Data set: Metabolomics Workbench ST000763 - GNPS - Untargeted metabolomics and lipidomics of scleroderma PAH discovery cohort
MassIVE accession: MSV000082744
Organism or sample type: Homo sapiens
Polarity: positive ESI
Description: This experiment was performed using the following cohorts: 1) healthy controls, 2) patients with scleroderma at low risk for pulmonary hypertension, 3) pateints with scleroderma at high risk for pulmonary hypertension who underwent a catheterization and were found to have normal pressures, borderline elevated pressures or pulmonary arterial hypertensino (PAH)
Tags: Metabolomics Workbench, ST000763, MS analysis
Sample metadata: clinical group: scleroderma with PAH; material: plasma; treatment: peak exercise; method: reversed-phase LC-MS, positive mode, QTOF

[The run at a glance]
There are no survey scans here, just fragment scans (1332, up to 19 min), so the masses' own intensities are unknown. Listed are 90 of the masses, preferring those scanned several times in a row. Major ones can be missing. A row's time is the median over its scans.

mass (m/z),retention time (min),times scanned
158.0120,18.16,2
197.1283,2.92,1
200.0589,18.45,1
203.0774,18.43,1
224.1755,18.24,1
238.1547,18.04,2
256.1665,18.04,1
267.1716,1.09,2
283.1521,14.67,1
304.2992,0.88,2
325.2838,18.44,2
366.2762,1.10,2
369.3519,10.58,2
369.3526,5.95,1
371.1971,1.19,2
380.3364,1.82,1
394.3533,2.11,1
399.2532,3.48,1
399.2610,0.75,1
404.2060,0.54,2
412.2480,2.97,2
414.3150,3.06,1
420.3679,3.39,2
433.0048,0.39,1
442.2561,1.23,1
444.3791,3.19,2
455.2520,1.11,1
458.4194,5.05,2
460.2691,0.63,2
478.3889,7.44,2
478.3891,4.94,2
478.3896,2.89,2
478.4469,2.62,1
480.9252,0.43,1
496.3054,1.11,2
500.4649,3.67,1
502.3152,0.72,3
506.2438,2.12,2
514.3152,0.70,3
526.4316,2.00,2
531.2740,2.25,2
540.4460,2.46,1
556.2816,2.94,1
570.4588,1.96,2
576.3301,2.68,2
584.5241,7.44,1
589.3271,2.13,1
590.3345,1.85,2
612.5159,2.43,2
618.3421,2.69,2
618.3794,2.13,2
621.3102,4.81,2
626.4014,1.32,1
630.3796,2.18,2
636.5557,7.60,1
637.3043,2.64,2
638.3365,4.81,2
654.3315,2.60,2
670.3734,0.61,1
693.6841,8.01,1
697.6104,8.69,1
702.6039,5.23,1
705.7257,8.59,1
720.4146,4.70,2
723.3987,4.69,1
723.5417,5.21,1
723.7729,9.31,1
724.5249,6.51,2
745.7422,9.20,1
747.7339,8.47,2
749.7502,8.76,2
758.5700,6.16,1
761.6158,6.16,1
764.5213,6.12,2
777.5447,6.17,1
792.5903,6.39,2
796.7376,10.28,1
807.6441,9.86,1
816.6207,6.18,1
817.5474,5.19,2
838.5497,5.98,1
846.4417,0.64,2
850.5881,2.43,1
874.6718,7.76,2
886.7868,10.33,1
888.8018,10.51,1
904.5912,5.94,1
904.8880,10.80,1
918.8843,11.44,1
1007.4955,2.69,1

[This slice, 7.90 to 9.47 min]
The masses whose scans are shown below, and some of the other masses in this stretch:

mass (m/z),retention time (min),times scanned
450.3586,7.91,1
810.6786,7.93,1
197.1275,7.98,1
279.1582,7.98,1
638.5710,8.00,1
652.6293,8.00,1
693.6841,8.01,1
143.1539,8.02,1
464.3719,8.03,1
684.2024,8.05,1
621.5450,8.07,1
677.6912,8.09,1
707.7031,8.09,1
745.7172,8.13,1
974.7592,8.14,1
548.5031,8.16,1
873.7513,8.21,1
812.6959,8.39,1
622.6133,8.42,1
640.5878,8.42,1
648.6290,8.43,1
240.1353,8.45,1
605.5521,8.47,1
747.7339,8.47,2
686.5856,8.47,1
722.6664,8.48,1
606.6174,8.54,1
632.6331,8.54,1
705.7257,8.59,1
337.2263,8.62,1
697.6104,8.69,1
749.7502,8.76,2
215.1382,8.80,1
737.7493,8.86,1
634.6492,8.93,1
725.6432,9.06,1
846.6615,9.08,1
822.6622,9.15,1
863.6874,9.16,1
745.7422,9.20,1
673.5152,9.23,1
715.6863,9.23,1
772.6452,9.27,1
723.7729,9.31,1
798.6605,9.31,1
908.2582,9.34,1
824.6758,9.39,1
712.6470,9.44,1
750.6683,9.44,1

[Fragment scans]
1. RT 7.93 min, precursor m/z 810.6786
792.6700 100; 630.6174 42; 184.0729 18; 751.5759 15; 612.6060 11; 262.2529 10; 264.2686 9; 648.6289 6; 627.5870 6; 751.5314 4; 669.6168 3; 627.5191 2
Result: Tentatively the lipid HexCer 42:2;O2 (C48H91NO8, [M+H]+).

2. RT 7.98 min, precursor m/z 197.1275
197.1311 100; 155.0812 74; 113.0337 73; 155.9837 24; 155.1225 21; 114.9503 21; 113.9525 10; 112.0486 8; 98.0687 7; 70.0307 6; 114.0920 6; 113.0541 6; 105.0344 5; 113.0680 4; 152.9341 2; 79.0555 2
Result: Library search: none. No formula scored well. Losses from the precursor: C3H6 to 155.0812. Small ions: 114.0920 C6H12NO+.

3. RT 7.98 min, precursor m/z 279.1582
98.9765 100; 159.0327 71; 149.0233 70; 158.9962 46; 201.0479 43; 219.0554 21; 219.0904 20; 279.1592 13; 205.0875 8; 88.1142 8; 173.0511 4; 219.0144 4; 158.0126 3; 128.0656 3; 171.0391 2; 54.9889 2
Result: Reads as calcium adduct ion (CaC10H27N2O4+).

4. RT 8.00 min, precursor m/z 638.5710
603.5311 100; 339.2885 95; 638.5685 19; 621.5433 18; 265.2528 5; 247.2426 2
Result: Peaks explained: 621.5433 C39H73O5+, 339.2885 C21H39O3+, 265.2528 C18H33O+. DG 18:1_18:1, C39H72O5, [M+NH4]+; diacylglycerol by its class-specific fragments.

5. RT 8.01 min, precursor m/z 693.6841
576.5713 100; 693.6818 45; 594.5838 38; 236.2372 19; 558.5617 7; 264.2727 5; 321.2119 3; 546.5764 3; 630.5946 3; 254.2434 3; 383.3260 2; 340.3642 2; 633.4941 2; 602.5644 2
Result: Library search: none. Formula candidates: C44H89N2O3+ 0.18.

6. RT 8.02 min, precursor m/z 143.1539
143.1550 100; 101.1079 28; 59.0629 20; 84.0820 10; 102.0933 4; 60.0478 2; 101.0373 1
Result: Likely formula C8H18N2 ([M+H]+, ion C8H19N2+).

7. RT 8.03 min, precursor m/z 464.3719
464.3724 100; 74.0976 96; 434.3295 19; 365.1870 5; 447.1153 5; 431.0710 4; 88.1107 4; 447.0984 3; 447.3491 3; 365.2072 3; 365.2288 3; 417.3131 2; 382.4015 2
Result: Ion formula probably C28H50NO4+. A better scan would help confirm this.

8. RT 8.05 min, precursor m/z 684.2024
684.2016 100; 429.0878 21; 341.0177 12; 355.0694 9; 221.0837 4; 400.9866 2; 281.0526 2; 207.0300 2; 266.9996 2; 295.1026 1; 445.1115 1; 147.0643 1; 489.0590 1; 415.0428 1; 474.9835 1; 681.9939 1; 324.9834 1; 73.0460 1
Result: Reads as siloxane background ion.

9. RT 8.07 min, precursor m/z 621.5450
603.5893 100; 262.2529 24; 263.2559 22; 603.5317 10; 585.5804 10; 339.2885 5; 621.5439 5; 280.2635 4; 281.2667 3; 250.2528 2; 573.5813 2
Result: Appears at about the same time as scan 4, and together they fit one molecule, C39H72O5, as [M+NH4]+ there and [M+H]+ here. The ion is then C39H73O5+.

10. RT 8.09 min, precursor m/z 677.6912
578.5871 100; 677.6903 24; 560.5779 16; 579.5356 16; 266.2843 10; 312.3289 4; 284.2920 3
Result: Reads as inorganic or metal-containing ion.

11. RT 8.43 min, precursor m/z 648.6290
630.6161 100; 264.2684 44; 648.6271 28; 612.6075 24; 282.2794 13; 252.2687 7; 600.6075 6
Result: Fragments are those of a ceramide. Mass fits Cer 18:1;O2/24:1, C42H81NO3, as [M+H]+. Double-bond positions are not determined.

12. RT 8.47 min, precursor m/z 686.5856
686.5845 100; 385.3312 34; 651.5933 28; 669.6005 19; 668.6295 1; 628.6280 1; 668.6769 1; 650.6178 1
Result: Appears at about the same time as scan 11, and the two masses fit one molecule, C42H81NO3, as [M+H]+ there and [M+K]+ here. The ion is then C42H81KNO3+.

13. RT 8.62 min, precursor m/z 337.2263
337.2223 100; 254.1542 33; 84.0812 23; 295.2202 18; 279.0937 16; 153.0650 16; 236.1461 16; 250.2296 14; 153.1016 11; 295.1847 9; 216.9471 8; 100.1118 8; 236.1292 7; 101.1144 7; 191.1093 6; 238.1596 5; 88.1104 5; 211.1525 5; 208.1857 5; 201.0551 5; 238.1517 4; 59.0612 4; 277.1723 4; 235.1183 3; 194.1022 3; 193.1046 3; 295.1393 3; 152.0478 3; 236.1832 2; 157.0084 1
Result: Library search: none. No formula scored well. Losses from the precursor: C5H7NO3 to 208.1857. Small ions: 100.1118 C6H14N+, 84.0812 C5H10N+, 59.0612 C2H7N2+.

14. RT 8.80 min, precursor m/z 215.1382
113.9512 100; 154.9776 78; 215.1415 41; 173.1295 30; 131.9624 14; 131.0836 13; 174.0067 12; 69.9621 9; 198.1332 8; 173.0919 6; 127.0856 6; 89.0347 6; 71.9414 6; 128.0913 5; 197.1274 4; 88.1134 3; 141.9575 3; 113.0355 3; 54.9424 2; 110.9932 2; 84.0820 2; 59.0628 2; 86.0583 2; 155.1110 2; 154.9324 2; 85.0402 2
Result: Ion formula probably C10H19N2O3+. Another ion of the same compound would help confirm this. Some main peaks are unassigned, so the spectrum may be mixed.

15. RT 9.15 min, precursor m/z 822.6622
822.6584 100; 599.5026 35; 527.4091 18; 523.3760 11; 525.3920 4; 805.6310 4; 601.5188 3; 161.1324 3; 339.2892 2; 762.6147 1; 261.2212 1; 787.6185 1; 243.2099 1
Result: Assigned product ions: 601.5188 C39H69O4+, 599.5026 C39H67O4+, 527.4091 C34H55O4+, 525.3920 C34H53O4+. Likely formula C52H84O6 ([M+NH4]+, ion C52H88NO6+). Likely class: Glycerolipids.

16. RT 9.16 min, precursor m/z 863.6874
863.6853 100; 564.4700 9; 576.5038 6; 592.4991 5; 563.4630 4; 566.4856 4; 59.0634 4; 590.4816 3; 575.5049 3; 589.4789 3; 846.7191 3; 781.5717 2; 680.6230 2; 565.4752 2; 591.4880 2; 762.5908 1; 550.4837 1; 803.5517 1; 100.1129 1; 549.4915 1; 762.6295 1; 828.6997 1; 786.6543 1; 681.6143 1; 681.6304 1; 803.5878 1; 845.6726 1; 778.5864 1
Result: Ion formula probably C54H91N2O6+. Another ion of the same compound would help confirm this.

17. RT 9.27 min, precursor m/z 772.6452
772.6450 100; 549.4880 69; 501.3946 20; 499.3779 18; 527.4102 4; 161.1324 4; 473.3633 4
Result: Fragments: 549.4880 C35H65O4+, 501.3946 C32H53O4+, 499.3779 C32H51O4+. Ion formula probably C48H86NO6+.

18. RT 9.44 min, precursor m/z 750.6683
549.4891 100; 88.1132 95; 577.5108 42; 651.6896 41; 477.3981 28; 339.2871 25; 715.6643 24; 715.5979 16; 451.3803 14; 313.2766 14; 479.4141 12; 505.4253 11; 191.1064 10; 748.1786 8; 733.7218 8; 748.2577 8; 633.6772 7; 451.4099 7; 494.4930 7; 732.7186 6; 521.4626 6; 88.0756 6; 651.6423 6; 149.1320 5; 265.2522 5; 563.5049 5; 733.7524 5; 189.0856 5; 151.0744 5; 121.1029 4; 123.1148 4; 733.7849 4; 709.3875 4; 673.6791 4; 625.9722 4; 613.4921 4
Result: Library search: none. No formula scored well. Small ions: 149.1320 C11H17+, 88.0756 C4H10NO+.

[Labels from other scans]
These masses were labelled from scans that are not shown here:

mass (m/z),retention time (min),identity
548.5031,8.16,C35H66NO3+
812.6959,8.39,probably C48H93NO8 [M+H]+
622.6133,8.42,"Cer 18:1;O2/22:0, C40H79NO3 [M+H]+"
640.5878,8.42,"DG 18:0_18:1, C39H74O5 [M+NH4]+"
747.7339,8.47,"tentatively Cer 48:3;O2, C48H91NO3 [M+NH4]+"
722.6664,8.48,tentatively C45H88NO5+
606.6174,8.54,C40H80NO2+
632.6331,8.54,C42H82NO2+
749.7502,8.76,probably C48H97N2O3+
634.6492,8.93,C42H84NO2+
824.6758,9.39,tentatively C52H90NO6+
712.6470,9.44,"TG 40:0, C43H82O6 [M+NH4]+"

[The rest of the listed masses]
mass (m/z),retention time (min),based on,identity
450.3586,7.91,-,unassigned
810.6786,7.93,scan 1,"tentatively HexCer 42:2;O2, C48H91NO8 [M+H]+"
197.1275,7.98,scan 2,unassigned
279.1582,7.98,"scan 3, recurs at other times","probably a calcium adduct ion (perhaps background, or a peak's tail)"
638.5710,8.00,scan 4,"DG 18:1_18:1, C39H72O5 [M+NH4]+"
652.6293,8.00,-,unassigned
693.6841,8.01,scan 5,unassigned
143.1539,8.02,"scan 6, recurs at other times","probably C8H18N2 [M+H]+ (perhaps background, or a peak's tail)"
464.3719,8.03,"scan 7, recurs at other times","tentatively C28H50NO4+ (perhaps background, or a peak's tail)"
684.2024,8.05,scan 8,probably a siloxane background ion
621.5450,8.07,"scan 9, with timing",probably [M+H]+ of the molecule that gives 638.5710 (DG 18:1_18:1)
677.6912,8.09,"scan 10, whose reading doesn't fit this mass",unassigned
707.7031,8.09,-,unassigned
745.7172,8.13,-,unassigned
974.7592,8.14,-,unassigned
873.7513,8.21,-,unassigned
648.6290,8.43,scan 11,"Cer 18:1;O2/24:1, C42H81NO3 [M+H]+"
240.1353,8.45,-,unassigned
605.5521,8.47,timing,probably [M+H-H2O]+ of the molecule that gives 640.5878 (DG 18:0_18:1)
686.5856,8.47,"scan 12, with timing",probably [M+K]+ of the molecule that gives 648.6290 (Cer 18:1;O2/24:1)
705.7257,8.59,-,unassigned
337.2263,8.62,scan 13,unassigned
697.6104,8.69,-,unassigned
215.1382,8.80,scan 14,tentatively C10H19N2O3+ (the spectrum may be mixed)
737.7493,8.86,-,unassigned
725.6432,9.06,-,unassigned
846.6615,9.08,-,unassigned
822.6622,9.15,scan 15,probably C52H84O6 [M+NH4]+
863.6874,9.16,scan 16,tentatively C54H91N2O6+
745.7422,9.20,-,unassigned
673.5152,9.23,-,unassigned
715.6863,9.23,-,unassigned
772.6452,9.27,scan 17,tentatively C48H86NO6+
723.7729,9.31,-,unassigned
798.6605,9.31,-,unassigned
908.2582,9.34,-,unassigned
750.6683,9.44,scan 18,unassigned

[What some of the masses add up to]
- At 8.00 min, 2 masses probably come from one molecule, DG 18:1_18:1 (C39H72O5): 638.5710 [M+NH4]+ and 621.5450 [M+H]+.
- At 8.42 min, 2 masses probably come from one molecule, DG 18:0_18:1 (C39H74O5): 640.5878 [M+NH4]+ and 605.5521 [M+H-H2O]+.
- At 8.43 min, 2 masses probably come from one molecule, Cer 18:1;O2/24:1 (C42H81NO3): 648.6290 [M+H]+ and 686.5856 [M+K]+.